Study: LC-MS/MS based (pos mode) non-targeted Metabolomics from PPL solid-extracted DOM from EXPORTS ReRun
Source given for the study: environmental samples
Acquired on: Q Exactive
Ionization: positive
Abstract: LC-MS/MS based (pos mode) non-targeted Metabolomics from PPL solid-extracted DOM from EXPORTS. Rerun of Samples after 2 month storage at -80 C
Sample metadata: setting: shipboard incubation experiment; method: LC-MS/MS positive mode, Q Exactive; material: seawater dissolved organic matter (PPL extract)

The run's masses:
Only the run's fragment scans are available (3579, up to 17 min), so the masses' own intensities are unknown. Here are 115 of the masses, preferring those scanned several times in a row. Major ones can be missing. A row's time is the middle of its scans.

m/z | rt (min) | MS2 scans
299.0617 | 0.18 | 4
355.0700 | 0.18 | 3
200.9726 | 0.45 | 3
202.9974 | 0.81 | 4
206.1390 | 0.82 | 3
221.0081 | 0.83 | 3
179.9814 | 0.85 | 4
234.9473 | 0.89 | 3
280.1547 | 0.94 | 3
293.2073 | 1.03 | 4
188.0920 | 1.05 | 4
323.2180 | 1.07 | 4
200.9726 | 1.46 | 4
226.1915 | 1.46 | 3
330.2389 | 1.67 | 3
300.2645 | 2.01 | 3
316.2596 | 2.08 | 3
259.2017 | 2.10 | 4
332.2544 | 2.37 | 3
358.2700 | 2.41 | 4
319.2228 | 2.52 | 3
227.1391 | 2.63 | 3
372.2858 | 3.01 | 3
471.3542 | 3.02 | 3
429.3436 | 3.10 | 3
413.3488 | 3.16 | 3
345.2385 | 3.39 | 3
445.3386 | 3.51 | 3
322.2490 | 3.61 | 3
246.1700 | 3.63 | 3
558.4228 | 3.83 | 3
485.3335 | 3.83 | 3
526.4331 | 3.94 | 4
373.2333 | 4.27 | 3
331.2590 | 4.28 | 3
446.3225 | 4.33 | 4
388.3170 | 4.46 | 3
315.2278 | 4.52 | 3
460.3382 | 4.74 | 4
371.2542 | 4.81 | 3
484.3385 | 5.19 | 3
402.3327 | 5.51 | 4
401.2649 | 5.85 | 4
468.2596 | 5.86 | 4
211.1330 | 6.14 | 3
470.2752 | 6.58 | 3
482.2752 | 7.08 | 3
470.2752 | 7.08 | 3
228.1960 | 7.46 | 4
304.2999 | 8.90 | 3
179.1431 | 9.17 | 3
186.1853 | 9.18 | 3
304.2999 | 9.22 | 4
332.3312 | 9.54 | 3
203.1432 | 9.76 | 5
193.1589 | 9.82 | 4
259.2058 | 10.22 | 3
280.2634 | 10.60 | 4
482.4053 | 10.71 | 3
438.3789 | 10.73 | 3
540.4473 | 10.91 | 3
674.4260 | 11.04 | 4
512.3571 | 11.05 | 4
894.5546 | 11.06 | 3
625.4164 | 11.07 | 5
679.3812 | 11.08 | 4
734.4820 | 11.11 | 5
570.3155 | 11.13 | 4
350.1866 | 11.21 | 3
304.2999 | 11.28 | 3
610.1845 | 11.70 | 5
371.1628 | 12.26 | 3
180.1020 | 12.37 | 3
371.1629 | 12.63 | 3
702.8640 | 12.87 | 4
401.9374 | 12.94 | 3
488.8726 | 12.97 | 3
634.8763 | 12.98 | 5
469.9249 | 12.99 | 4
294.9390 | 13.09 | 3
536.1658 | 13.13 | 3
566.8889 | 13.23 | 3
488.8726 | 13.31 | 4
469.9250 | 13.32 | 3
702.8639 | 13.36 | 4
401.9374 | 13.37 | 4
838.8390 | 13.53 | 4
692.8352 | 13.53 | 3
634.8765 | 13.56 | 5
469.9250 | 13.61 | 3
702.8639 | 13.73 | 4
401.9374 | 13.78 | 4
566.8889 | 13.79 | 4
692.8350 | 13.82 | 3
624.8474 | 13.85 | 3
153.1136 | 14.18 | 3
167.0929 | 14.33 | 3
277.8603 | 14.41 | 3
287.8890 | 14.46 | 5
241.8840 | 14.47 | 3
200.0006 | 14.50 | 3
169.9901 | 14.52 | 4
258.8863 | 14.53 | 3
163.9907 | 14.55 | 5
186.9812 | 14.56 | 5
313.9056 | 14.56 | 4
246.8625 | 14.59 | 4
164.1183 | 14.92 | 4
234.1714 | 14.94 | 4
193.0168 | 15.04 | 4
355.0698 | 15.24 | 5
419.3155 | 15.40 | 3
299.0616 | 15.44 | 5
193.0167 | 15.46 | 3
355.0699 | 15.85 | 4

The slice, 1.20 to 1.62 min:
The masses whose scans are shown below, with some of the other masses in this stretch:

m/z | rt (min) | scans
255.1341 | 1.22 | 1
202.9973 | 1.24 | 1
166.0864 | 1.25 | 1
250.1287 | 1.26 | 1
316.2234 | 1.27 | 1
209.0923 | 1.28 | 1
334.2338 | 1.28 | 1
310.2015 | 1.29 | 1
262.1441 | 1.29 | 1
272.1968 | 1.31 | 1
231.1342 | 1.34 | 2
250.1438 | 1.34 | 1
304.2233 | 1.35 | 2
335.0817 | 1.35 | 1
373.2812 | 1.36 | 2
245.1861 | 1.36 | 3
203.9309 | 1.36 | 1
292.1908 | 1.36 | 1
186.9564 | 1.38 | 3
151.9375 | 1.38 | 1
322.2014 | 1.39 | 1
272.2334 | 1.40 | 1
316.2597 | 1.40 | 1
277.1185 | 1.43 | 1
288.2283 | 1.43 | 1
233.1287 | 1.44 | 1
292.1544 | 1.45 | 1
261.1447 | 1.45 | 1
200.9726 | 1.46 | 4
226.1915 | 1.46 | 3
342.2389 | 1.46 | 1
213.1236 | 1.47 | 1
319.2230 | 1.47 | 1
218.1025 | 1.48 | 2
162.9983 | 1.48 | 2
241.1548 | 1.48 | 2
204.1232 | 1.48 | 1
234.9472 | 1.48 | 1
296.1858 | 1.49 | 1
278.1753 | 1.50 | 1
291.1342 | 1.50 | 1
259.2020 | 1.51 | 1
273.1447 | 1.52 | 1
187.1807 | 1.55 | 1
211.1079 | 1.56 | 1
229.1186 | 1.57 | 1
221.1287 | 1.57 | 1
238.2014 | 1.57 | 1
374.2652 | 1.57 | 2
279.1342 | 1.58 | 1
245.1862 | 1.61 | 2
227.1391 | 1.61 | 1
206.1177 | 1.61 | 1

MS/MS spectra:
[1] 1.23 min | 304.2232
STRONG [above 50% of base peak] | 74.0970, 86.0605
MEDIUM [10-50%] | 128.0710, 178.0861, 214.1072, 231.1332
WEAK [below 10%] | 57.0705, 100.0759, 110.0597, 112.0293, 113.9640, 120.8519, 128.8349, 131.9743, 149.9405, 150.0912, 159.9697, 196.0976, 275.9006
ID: By mass alone: 128.0710 C6H10NO2+, 100.0759 C5H10NO+, 86.0605 C4H8NO+, 74.0970 C4H12N+, 57.0705 C4H9+. Tentative formulas, best first: C14H30N3O4+, score 0.25.

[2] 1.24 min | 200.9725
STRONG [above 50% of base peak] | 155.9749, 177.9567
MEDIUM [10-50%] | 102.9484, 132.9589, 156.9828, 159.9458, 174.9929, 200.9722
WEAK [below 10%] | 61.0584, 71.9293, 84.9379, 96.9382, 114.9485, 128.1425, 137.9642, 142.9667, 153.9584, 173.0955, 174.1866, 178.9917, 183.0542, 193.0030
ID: Likely inorganic or metal-containing ion. (p = 0.80)

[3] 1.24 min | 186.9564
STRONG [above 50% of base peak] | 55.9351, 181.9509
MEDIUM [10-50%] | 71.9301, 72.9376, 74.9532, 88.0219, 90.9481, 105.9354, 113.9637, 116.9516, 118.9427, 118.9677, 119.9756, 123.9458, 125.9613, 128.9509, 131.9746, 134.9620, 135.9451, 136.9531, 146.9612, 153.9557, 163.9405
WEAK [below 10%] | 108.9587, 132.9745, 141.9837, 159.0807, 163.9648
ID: Likely inorganic or metal-containing ion. (p = 0.80)

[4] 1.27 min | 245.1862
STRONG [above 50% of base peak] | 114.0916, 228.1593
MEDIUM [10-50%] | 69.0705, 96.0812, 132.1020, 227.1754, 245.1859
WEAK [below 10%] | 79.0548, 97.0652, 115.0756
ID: The ion is C12H25N2O3+. (p = 1.00). Likely class: Fatty Acyls.
Annotated peaks: 69.0705 = C5H9+; 79.0548 = C6H7+; 96.0812 = C6H10N+; 114.0916 = C6H12NO+; 115.0756 = C6H11O2+; 132.1020 = C6H14NO2+; 227.1754 = C12H23N2O2+ (H2O lost); 228.1593 = C12H22NO3+ (NH3 lost); 245.1859 = C12H25N2O3+ (precursor)

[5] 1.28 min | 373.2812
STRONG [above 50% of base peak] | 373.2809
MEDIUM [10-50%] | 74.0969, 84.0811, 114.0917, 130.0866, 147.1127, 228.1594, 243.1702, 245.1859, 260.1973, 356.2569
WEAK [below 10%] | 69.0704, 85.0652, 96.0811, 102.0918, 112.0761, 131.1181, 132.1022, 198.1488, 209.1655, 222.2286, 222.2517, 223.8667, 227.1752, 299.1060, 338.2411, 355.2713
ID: C18H37N4O4+; most likely C18H36N4O4 as [M+H]+. No structure assigned. (p = 0.99).
Annotated peaks: 69.0704 = C5H9+; 74.0969 = C4H12N+; 84.0811 = C5H10N+; 85.0652 = C5H9O+; 96.0811 = C6H10N+; 102.0918 = C5H12NO+; 112.0761 = C6H10NO+; 114.0917 = C6H12NO+; 130.0866 = C6H12NO2+; 131.1181 = C6H15N2O+; 132.1022 = C6H14NO2+; 147.1127 = C6H15N2O2+; 198.1488 = C11H20NO2+; 209.1655 = C12H21N2O+; 227.1752 = C12H23N2O2+; 228.1594 = C12H22NO3+; 243.1702 = C12H23N2O3+; 245.1859 = C12H25N2O3+; 260.1973 = C12H26N3O3+; 355.2713 = C18H35N4O3+ (H2O lost); 373.2809 = C18H37N4O4+ (precursor)

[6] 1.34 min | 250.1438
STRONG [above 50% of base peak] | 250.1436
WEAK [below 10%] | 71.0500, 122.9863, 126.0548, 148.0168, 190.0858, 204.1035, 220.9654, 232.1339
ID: The ion is C14H20NO3+. (p = 0.91).
Annotated peaks: 71.0500 = C4H7O+; 126.0548 = C6H8NO2+; 190.0858 = C11H12NO2+ (C3H8O lost); 232.1339 = C14H18NO2+ (H2O lost); 250.1436 = C14H20NO3+ (precursor)

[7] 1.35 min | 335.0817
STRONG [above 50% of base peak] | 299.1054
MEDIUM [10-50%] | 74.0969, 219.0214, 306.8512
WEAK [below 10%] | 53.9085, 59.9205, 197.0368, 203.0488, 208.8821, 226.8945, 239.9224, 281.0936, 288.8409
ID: Neutral losses: HCl to 299.1054. By mass alone: 74.0969 C4H12N+.

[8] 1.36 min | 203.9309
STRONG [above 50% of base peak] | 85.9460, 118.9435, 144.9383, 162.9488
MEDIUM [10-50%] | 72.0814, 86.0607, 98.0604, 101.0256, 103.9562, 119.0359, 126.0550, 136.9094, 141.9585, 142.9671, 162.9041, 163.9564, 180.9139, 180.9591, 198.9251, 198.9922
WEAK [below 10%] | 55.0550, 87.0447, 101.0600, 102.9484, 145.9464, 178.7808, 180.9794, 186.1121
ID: Likely inorganic or metal-containing ion. (p = 0.80)

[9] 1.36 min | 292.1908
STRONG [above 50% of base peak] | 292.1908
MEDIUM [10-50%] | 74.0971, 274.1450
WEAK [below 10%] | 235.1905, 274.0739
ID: C17H26NO3+; most likely C17H25NO3 as [M+H]+. No structure assigned.

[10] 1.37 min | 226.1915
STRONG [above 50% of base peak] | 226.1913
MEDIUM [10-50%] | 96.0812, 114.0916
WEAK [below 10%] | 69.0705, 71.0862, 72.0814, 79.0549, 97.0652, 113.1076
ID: C12H24N3O+; most likely C12H23N3O as [M+H]+. No structure assigned. (p = 0.76).
Annotated peaks: 69.0705 = C5H9+; 71.0862 = C5H11+; 72.0814 = C4H10N+; 96.0812 = C6H10N+; 97.0652 = C6H9O+; 113.1076 = C6H13N2+; 114.0916 = C6H12NO+; 226.1913 = C12H24N3O+ (precursor)

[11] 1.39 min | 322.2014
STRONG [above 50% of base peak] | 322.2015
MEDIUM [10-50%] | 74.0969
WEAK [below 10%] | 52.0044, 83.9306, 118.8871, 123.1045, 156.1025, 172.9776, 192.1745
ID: C18H28NO4+; most likely C18H27NO4 as [M+H]+. No structure assigned. (p = 0.70).
Annotated peaks: 74.0969 = C4H12N+; 156.1025 = C8H14NO2+; 192.1745 = C13H22N+; 322.2015 = C18H28NO4+ (precursor)

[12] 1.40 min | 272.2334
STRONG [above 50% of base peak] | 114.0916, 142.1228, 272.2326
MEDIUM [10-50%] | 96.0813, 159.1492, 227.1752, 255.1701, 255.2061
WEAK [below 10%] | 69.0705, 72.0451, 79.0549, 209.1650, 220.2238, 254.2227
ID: C14H30N3O2+; most likely C14H29N3O2 as [M+H]+. No structure assigned. (p = 0.95).
Annotated peaks: 69.0705 = C5H9+; 72.0451 = C3H6NO+; 79.0549 = C6H7+; 96.0813 = C6H10N+; 114.0916 = C6H12NO+; 142.1228 = C8H16NO+; 159.1492 = C8H19N2O+; 209.1650 = C12H21N2O+; 227.1752 = C12H23N2O2+ (C2H7N lost); 254.2227 = C14H28N3O+ (H2O lost); 272.2326 = C14H30N3O2+ (precursor)
Candidates for C14H29N3O2 [M+H]+, with the chance of each: CN(C)C(=O)CCCCCNC(=O)CCCCCN (in silico) (0.10); 6-amino-N-[6-(ethylamino)-6-oxohexyl]hexanamide, CCNC(=O)CCCCCNC(=O)CCCCCN (0.09); other (0.81)

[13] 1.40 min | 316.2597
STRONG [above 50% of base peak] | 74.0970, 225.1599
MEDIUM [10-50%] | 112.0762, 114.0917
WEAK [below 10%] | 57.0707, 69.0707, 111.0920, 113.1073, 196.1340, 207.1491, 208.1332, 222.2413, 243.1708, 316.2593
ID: By mass alone: 114.0917 C6H12NO+, 112.0762 C6H10NO+, 111.0920 C6H11N2+, 74.0970 C4H12N+. Tentative formulas, best first: C16H34N3O3+, score 0.17.

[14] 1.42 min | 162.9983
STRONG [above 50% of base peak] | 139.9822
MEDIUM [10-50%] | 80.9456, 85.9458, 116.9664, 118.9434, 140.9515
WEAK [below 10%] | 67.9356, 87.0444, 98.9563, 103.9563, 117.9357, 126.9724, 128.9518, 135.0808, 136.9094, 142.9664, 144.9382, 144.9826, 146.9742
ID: Likely inorganic or metal-containing ion. This scan alone may not settle the call. (p = 0.78)

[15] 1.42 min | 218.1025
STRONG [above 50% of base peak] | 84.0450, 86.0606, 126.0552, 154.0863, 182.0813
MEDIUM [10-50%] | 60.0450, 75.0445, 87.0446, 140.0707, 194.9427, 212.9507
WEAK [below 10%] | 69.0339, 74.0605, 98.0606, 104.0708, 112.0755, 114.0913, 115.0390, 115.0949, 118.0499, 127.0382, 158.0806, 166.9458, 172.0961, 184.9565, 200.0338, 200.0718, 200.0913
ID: The ion is C9H16NO5+. (p = 0.99).
Annotated peaks: 60.0450 = C2H6NO+; 69.0339 = C4H5O+; 74.0605 = C3H8NO+; 75.0445 = C3H7O2+; 84.0450 = C4H6NO+; 86.0606 = C4H8NO+; 87.0446 = C4H7O2+; 98.0606 = C5H8NO+; 104.0708 = C4H10NO2+; 112.0755 = C6H10NO+; 114.0913 = C6H12NO+; 115.0390 = C5H7O3+; 118.0499 = C4H8NO3+; 126.0552 = C6H8NO2+ (C3H8O3 lost); 140.0707 = C7H10NO2+ (C2H6O3 lost); 154.0863 = C8H12NO2+ (CH2O2 + H2O lost); 182.0813 = C9H12NO3+ (2 H2O lost); 200.0913 = C9H14NO4+ (H2O lost)
Candidates for C9H17NO6 [M+H-H2O]+, with the chance of each: COCC1OC(O)C(NC(C)=O)C(O)C1O (0.16); COC1C(CO)OC(O)C(NC(C)=O)C1O (0.05); COC1C(O)C(CO)OC(O)C1NC(C)=O (0.03); other (0.76)

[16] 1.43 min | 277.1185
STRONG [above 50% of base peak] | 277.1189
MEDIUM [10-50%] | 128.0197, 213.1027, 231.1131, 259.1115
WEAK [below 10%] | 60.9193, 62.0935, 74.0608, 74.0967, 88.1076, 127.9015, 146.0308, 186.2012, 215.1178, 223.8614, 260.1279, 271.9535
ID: C14H17N2O4+; most likely C14H16N2O4 as [M+H]+. No structure assigned.

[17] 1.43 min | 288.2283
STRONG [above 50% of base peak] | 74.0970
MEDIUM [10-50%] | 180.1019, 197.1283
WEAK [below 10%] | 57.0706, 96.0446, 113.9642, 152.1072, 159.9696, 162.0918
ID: By mass alone: 152.1072 C9H14NO+, 74.0970 C4H12N+. Tentative formulas, best first: C14H30N3O3+, score 0.20.

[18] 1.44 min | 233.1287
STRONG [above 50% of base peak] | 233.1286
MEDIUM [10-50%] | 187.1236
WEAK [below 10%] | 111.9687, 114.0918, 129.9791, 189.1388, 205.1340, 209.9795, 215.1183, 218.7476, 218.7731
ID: [M+H]+ of C13H16N2O2; best candidate, uncertain: Pirmagrel, O=C(O)CCCCCc1cccc2cncn12. (p = 0.63).
Annotated peaks: 114.0918 = C6H12NO+; 187.1236 = C12H15N2+ (CH2O2 lost); 189.1388 = C12H17N2+ (CO2 lost); 205.1340 = C12H17N2O+ (CO lost); 215.1183 = C13H15N2O+ (H2O lost); 233.1286 = C13H17N2O2+ (precursor)
Candidates for C13H16N2O2 [M+H]+, with the chance of each: Pirmagrel, O=C(O)CCCCCc1cccc2cncn12 (0.63); other (0.37)

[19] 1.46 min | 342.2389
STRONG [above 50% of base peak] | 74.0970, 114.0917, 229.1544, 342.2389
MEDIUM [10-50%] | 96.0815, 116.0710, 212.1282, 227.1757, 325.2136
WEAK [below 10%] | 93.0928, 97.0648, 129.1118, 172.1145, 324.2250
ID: C17H32N3O4+; most likely C17H31N3O4 as [M+H]+. No structure assigned. (p = 0.84).
Annotated peaks: 74.0970 = C4H12N+; 96.0815 = C6H10N+; 97.0648 = C6H9O+; 114.0917 = C6H12NO+; 116.0710 = C5H10NO2+; 212.1282 = C11H18NO3+; 227.1757 = C12H23N2O2+; 229.1544 = C11H21N2O3+; 325.2136 = C17H29N2O4+ (NH3 lost); 342.2389 = C17H32N3O4+ (precursor)

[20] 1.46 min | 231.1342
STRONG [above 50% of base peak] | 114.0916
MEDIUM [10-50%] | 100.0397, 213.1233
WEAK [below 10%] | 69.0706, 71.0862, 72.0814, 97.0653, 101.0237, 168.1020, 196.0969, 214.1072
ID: Level 3: related to the [M+H]+ ion of a known compound, NCCCCNC(=O)CCC(=O)O, with +C2H2O (+42.0106 Da). Likely C10H18N2O4, observed as [M+H]+. The formula is firmer than the structure.
Annotated peaks: 72.0814 = C4H10N+; 97.0653 = C6H9O+; 100.0397 = C4H6NO2+; 101.0237 = C4H5O3+; 114.0916 = C6H12NO+; 168.1020 = C9H14NO2+ (CH5NO2 lost); 196.0969 = C10H14NO3+ (H2O + NH3 lost); 214.1072 = C10H16NO4+ (NH3 lost)

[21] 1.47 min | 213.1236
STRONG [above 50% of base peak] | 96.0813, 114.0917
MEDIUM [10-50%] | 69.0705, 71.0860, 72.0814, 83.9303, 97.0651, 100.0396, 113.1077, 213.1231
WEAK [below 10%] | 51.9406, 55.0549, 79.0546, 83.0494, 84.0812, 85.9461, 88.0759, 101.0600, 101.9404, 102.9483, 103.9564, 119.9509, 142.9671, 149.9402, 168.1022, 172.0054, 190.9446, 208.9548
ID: The ion is C10H17N2O3+. (p = 1.00).
Annotated peaks: 69.0705 = C5H9+; 71.0860 = C5H11+; 72.0814 = C4H10N+; 83.0494 = C5H7O+; 96.0813 = C6H10N+; 97.0651 = C6H9O+; 100.0396 = C4H6NO2+; 101.0600 = C5H9O2+; 113.1077 = C6H13N2+; 114.0917 = C6H12NO+ (C4H5NO2 lost); 168.1022 = C9H14NO2+ (CH3NO lost); 213.1231 = C10H17N2O3+ (precursor)

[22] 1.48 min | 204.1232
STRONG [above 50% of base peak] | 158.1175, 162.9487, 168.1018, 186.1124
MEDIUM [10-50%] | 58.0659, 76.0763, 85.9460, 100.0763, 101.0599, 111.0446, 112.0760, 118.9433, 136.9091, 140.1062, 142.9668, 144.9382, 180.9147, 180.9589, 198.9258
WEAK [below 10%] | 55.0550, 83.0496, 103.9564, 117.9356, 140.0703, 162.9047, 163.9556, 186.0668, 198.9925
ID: The ion is C9H18NO4+. (p = 1.00).
Annotated peaks: 55.0550 = C4H7+; 58.0659 = C3H8N+; 76.0763 = C3H10NO+; 83.0496 = C5H7O+; 100.0763 = C5H10NO+; 101.0599 = C5H9O2+; 111.0446 = C6H7O2+; 112.0760 = C6H10NO+ (C3H8O3 lost); 140.0703 = C7H10NO2+; 158.1175 = C8H16NO2+ (CH2O2 lost); 168.1018 = C9H14NO2+ (2 H2O lost); 186.1124 = C9H16NO3+ (H2O lost)

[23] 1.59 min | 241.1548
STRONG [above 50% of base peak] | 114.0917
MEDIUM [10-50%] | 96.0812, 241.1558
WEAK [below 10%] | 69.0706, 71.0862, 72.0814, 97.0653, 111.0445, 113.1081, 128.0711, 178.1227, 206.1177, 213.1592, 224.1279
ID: The ion is C12H21N2O3+. (p = 1.00).
Annotated peaks: 69.0706 = C5H9+; 71.0862 = C5H11+; 72.0814 = C4H10N+; 96.0812 = C6H10N+; 97.0653 = C6H9O+; 114.0917 = C6H12NO+; 128.0711 = C6H10NO2+; 178.1227 = C11H16NO+ (CH5NO2 lost); 206.1177 = C12H16NO2+ (H2O + NH3 lost); 224.1279 = C12H18NO3+ (NH3 lost); 241.1558 = C12H21N2O3+ (precursor)

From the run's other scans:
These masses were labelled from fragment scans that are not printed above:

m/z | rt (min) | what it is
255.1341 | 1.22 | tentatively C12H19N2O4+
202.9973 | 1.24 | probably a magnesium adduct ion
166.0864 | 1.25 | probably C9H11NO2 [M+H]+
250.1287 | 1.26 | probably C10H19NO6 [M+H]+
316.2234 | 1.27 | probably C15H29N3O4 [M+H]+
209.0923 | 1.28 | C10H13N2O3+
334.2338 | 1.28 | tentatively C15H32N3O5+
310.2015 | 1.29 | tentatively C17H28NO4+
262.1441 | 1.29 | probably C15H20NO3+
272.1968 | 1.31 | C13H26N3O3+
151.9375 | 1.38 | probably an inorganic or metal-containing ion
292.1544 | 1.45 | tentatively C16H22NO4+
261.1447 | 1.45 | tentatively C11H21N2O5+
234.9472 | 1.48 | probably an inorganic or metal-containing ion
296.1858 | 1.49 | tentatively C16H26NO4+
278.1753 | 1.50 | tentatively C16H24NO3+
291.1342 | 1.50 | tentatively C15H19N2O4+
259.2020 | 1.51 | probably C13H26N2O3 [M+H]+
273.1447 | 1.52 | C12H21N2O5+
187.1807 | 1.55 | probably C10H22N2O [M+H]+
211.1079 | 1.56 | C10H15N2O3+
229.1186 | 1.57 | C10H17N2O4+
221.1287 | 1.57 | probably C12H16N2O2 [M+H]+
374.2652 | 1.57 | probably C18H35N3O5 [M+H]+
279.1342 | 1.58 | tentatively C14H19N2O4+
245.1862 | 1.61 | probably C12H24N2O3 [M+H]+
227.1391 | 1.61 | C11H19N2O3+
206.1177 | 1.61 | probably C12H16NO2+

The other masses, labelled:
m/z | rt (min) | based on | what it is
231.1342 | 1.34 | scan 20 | probably C10H18N2O4 [M+H]+
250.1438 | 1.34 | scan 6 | C14H20NO3+
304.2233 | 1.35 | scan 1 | unknown
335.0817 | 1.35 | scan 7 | unknown
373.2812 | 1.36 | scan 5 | probably C18H36N4O4 [M+H]+
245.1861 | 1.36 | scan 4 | C12H25N2O3+
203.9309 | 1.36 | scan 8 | probably an inorganic or metal-containing ion
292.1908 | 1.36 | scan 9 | probably C17H25NO3 [M+H]+
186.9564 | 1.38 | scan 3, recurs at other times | probably an inorganic or metal-containing ion (perhaps background, or a peak's tail)
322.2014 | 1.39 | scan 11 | probably C18H27NO4 [M+H]+
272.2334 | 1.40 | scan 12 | probably C14H29N3O2 [M+H]+
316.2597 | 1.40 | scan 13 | unknown
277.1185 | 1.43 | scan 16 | probably C14H16N2O4 [M+H]+
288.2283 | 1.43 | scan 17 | unknown
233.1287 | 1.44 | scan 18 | tentatively Pirmagrel, C13H16N2O2 [M+H]+
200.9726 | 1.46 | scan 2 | probably an inorganic or metal-containing ion
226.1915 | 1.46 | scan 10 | probably C12H23N3O [M+H]+
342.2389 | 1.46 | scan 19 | probably C17H31N3O4 [M+H]+
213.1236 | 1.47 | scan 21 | C10H17N2O3+
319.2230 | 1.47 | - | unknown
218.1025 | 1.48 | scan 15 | C9H16NO5+
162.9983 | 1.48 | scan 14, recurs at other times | probably an inorganic or metal-containing ion (perhaps background, or a peak's tail)
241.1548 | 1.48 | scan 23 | C12H21N2O3+
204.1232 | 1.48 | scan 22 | C9H18NO4+
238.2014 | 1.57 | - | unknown